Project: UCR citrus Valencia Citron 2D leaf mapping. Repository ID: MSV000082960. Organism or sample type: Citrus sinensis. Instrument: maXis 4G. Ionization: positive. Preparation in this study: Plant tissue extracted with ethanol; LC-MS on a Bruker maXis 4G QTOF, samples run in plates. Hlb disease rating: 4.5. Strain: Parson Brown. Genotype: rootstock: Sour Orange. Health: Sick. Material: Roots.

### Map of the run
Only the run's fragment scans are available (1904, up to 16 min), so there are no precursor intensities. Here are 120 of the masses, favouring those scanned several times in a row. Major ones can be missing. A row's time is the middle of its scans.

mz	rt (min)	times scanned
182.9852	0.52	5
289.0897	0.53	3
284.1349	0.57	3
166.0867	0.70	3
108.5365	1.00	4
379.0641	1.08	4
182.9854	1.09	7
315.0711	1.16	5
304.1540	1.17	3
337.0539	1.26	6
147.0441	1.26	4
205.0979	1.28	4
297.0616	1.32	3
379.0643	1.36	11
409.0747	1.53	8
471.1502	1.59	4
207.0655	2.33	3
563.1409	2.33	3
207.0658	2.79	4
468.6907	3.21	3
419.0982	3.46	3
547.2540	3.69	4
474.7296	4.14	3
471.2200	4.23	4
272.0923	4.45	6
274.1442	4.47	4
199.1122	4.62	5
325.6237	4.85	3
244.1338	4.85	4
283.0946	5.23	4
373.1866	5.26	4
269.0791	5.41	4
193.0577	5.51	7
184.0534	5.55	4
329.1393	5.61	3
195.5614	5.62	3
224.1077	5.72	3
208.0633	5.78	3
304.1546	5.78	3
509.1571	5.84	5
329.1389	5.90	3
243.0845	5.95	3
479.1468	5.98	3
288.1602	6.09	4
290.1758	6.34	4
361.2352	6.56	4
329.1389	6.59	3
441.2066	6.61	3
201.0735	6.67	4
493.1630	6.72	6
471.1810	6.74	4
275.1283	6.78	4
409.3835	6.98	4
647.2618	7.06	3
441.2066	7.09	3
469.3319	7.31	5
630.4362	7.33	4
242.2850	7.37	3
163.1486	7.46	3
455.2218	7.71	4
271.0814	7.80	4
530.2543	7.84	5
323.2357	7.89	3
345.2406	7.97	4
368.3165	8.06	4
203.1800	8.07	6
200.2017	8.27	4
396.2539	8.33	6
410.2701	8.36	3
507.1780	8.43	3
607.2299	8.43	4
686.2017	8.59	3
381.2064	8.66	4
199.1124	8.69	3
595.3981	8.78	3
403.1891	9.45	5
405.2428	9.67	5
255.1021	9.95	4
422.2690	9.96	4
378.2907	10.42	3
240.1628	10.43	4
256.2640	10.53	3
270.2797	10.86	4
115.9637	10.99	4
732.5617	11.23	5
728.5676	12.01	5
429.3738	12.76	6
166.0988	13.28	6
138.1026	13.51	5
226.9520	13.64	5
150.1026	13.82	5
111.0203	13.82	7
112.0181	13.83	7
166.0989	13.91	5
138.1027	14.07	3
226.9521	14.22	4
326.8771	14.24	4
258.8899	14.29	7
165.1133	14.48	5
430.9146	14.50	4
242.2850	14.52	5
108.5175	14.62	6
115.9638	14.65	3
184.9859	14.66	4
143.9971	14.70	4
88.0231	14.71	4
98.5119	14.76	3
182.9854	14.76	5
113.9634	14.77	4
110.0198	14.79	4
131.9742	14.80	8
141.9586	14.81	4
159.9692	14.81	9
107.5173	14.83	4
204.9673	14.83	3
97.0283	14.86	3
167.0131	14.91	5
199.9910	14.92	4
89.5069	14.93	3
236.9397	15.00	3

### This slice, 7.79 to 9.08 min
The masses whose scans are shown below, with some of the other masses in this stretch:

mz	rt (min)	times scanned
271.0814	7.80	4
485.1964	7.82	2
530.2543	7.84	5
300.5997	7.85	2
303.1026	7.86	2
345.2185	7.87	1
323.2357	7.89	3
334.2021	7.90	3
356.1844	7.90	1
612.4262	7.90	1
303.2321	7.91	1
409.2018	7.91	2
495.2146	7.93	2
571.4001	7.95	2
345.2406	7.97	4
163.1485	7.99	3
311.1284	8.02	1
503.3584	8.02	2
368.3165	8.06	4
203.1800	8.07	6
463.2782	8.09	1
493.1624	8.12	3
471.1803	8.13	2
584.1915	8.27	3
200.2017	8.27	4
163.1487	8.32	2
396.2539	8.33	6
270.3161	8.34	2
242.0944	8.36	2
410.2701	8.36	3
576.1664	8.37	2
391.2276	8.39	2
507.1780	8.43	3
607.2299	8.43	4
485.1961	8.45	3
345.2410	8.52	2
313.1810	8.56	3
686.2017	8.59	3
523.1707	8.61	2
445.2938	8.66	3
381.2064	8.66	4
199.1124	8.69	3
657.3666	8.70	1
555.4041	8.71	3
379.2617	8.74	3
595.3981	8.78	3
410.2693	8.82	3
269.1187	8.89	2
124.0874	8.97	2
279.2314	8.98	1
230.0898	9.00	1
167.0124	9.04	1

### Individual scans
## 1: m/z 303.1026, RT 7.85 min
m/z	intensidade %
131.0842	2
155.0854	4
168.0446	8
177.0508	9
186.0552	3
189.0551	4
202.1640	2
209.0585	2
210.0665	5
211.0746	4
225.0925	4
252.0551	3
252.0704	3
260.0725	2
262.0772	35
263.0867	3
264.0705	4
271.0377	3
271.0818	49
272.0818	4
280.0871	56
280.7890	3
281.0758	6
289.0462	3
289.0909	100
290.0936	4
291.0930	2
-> Reads as metal adduct ion.

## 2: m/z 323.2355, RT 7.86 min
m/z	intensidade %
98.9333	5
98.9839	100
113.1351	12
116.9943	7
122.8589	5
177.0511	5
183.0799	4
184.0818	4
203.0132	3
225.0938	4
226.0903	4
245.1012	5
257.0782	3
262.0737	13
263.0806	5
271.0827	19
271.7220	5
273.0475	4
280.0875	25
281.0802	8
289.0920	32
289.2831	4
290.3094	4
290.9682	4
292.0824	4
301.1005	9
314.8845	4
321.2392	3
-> Tentatively Bis(2-ethylhexyl) phosphate, CCCCC(CC)COP(=O)(O)OCC(CC)CCCC (C16H35O4P, [M+H]+). Some main peaks are unassigned, so the spectrum may be mixed.

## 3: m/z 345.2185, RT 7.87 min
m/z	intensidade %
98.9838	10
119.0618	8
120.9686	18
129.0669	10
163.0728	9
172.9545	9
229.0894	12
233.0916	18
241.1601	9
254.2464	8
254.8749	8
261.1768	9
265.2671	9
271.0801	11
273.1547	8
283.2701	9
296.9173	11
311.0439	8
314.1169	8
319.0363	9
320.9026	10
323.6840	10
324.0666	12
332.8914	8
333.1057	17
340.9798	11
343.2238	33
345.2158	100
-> Elutes with scan 2, and together they fit one molecule, C16H35O4P, as [M+H]+ there and [M+Na]+ here. The ion is then C16H35NaO4P+.

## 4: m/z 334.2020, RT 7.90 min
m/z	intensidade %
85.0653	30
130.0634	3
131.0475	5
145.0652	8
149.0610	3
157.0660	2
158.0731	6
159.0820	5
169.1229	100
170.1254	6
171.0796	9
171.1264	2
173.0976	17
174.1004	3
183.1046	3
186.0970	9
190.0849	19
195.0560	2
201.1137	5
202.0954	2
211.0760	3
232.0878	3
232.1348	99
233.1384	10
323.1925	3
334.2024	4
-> C19H28NO4+; most likely C19H27NO4 as [M+H]+. No structure assigned.

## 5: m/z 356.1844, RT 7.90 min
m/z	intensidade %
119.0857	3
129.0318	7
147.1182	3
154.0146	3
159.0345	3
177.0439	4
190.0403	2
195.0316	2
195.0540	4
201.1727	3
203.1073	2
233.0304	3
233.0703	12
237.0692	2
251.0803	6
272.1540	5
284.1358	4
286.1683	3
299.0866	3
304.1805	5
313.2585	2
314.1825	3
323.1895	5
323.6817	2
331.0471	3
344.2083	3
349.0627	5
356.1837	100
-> Comes out with scan 4, and together they fit one molecule, C19H27NO4, as [M+H]+ there and [M+Na]+ here. That would make the ion C19H27NNaO4+.

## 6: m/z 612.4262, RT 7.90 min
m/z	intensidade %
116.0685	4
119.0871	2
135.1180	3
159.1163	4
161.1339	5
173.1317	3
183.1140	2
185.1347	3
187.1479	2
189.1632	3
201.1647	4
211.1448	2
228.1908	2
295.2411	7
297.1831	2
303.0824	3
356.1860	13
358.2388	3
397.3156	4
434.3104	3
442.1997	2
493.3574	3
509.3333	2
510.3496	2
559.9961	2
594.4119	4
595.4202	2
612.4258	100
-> Mass differences fit H2O to 594.4119. Ion formula probably C37H58NO6+. This scan alone may not settle the call.

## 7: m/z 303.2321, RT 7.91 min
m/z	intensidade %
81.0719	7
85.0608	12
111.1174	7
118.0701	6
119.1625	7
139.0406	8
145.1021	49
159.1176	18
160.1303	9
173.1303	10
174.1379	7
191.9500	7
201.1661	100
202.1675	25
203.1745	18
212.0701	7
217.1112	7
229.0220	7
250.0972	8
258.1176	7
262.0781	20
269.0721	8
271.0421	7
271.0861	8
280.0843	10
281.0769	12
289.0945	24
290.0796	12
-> Ion formula probably C20H31O2+. Some main peaks are unassigned, so the spectrum may be mixed.

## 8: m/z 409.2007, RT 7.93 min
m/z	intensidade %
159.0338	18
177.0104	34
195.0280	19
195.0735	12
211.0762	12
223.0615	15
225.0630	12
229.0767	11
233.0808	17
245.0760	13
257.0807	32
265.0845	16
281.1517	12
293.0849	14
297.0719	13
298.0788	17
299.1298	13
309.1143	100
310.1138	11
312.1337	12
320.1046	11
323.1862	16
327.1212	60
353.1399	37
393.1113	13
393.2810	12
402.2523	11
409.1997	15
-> Mass differences fit C4H8 to 353.1399. Ion formula probably C25H29O5+.

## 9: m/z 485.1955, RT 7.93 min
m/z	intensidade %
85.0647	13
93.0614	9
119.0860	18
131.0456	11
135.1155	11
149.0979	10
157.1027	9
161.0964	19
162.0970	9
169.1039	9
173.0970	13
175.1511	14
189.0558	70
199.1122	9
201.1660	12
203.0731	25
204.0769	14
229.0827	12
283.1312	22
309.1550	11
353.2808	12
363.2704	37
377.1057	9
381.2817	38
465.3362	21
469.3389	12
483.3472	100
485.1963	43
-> Composition C30H29O6+; not identified further. This scan alone may not settle the call. Some main peaks are unassigned, so the spectrum may be mixed.

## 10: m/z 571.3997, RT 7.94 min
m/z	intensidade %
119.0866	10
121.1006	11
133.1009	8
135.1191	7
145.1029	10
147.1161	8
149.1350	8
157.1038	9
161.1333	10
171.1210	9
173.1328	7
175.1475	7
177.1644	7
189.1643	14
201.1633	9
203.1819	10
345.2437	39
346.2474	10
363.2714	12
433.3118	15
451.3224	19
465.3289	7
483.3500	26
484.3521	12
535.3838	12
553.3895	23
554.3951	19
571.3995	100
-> Mass differences fit H2O to 553.3895. Ion formula probably C35H55O6+. This scan alone may not settle the call.

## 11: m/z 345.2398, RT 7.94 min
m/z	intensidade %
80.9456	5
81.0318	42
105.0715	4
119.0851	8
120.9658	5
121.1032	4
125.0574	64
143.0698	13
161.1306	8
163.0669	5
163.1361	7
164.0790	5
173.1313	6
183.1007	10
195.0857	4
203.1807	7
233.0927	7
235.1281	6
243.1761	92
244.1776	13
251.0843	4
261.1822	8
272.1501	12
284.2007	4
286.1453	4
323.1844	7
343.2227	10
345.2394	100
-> C20H34NaO3+; most likely C20H34O3 as [M+Na]+. No structure assigned.
Structure candidates for C20H34O3 [M+Na]+, most likely first: CC(C)CC(=O)OC1CC2(C)OC(C)(C)C1CC1C(C)CCC12 0.11; CC1=CCC2(C)CCC(O)(C(C)C)C2C(OC(=O)CC(C)C)C1 0.05; CCC(C)C(=O)OC(C)(C)C12CC3CC(C1)C(C(C)(C)O)(C3)C2 0.04; not listed 0.80

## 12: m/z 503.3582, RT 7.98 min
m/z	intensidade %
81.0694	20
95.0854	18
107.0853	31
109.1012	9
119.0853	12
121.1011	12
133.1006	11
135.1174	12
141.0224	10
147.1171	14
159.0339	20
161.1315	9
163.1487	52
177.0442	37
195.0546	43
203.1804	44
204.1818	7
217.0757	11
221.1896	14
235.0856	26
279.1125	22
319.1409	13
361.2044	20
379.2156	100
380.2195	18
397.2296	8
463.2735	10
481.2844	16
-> By mass alone: 163.1487 C12H19+, 147.1171 C11H15+, 135.1174 C10H15+, 121.1011 C9H13+, 95.0854 C7H11+. Formula: undetermined. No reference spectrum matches.

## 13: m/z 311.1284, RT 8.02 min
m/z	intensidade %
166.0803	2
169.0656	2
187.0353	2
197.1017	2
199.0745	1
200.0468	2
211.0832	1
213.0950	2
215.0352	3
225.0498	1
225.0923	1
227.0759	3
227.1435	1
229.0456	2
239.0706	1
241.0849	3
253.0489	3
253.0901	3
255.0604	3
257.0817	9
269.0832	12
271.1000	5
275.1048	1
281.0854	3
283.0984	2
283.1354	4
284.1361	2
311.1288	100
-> Mass differences fit CO to 283.1354, C2H4 to 283.0984, C3H6 to 269.0832. Ion formula probably C19H19O4+.
Structure candidates for C19H18O4 [M+H]+, most likely first: Dipetalolactone, CC1(C)C=Cc2c(c3c(c4ccc(=O)oc24)OC(C)(C)C=C3)O1 0.20; CCCc1cc(=O)oc2c1c1c(c3occc32)C=CC(C)(C)O1 0.08; not listed 0.72

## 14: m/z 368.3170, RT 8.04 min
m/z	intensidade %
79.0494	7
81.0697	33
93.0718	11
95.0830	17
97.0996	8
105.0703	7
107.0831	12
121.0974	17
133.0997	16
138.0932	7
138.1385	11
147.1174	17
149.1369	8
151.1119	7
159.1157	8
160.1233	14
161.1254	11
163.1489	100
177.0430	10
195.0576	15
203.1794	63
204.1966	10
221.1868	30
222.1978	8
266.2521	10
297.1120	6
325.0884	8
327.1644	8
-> Ion formula probably C22H42NO3+. This scan alone may not settle the call.

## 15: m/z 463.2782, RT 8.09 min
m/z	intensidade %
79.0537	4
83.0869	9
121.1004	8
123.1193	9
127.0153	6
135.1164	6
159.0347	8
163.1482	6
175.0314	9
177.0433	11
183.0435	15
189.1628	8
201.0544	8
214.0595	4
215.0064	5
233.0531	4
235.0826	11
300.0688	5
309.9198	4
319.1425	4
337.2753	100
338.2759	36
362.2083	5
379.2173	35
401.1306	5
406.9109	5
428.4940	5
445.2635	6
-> C23H44O7P+; most likely C23H43O7P as [M+H]+. No structure assigned. This scan alone may not settle the call.
Structure candidates for C23H43O7P [M+H]+, most likely first: CCCCCC=CCC=CCCCCCCCC(=O)OCC(O)COP(=O)(O)OCC 0.40; CCCCCC=CCC=CCCCCCCCC(=O)OCC(O)COP(=O)(OC)OC (in silico) 0.03; CCCCCC=CCC=CCCCCCCCC(=O)OC(CO)COP(=O)(O)OCC (in silico) 0.03; not listed 0.54

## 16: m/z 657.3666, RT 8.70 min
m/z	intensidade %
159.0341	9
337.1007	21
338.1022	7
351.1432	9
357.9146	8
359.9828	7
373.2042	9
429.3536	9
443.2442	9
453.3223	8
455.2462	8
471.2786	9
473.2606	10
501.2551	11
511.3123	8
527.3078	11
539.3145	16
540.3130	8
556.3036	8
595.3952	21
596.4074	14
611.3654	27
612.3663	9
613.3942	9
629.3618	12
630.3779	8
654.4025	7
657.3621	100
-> Mass differences fit CH2O2 to 611.3654, C6H10O4 to 511.3123. Formula: undetermined. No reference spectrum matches.

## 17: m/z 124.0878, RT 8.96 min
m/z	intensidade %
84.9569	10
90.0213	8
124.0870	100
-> Ion formula probably C6H10N3+. This scan alone may not settle the call.

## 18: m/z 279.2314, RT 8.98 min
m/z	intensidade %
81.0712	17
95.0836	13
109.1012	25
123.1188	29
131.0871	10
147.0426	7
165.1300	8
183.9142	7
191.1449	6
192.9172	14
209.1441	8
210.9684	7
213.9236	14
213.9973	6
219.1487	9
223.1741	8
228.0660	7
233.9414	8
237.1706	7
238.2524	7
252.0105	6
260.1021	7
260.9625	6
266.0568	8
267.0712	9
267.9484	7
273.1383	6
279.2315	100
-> Fragment formulas: 109.1012 C8H13+, 81.0712 C6H9+. Ion formula probably C18H31O2+.

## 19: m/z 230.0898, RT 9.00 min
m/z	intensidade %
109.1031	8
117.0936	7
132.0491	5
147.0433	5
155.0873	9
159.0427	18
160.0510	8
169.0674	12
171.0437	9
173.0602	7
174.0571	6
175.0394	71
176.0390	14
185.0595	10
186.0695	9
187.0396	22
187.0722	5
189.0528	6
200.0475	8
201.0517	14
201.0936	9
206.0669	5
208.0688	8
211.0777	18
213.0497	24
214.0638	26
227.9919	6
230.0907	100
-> C14H13O3+; most likely C14H12O3 as [M+H]+. No structure assigned. What was isolated is the M+1 isotope of that ion.

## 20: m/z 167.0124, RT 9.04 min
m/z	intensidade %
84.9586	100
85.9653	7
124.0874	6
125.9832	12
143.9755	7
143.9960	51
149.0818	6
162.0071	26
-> Reads as inorganic or metal-containing ion.

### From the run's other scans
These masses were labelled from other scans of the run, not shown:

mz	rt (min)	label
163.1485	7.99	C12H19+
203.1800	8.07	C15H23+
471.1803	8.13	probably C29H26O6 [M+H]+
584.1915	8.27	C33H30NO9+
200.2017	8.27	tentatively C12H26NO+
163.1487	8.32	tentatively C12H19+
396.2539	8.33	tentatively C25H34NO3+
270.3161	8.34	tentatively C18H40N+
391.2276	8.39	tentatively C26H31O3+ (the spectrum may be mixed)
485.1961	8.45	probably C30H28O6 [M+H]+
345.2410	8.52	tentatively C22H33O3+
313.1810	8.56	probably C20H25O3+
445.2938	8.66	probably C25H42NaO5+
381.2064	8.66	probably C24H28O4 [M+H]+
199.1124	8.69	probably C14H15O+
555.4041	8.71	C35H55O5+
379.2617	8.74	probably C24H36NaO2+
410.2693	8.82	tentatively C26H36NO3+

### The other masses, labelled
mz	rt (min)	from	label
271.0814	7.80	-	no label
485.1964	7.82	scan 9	probably C30H29O6+ (the spectrum may be mixed)
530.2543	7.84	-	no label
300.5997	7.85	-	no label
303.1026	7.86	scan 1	probably a metal adduct ion
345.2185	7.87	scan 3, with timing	probably [M+Na]+ of the molecule that gives 323.2357 (tentatively Bis(2-ethylhexyl) phosphate), usually a lab contaminant
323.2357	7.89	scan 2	tentatively Bis(2-ethylhexyl) phosphate, C16H35O4P [M+H]+ (the spectrum may be mixed), usually a lab contaminant
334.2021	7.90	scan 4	probably C19H27NO4 [M+H]+
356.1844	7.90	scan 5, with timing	probably [M+Na]+ of the molecule that gives 334.2021 (C19H27NO4)
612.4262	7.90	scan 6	tentatively C37H58NO6+
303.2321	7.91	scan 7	tentatively C20H31O2+ (the spectrum may be mixed)
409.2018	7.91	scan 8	tentatively C25H29O5+
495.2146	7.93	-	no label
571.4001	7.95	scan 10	tentatively C35H55O6+
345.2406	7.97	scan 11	probably C20H34O3 [M+Na]+
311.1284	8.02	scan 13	tentatively C19H19O4+
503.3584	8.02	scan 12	no label
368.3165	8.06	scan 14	tentatively C22H42NO3+
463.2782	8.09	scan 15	probably C23H43O7P [M+H]+
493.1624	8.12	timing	probably [M+Na]+ of the molecule that gives 471.1803 (C29H26O6)
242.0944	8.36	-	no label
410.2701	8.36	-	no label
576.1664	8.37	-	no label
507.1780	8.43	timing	probably [M+Na]+ of the molecule that gives 485.1961 (C30H28O6)
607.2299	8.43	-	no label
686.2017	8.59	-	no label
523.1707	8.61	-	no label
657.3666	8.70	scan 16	no label
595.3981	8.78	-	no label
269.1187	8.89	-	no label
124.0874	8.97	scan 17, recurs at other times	tentatively C6H10N3+ (perhaps background, or a peak's tail)
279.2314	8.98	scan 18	tentatively C18H31O2+
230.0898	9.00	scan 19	perhaps an isotope peak of C14H13O3+
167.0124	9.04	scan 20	probably an inorganic or metal-containing ion

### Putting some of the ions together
- At 7.89 min, 2 masses probably come from one molecule, tentatively Bis(2-ethylhexyl) phosphate (C16H35O4P), usually a lab contaminant: 323.2357 [M+H]+ and 345.2185 [M+Na]+.
- At 7.90 min, 2 masses probably come from one molecule, C19H27NO4: 334.2021 [M+H]+ and 356.1844 [M+Na]+.
- At 8.13 min, 2 masses probably come from one molecule, C29H26O6: 471.1803 [M+H]+ and 493.1624 [M+Na]+.
- At 8.45 min, 2 masses probably come from one molecule, C30H28O6: 485.1961 [M+H]+ and 507.1780 [M+Na]+.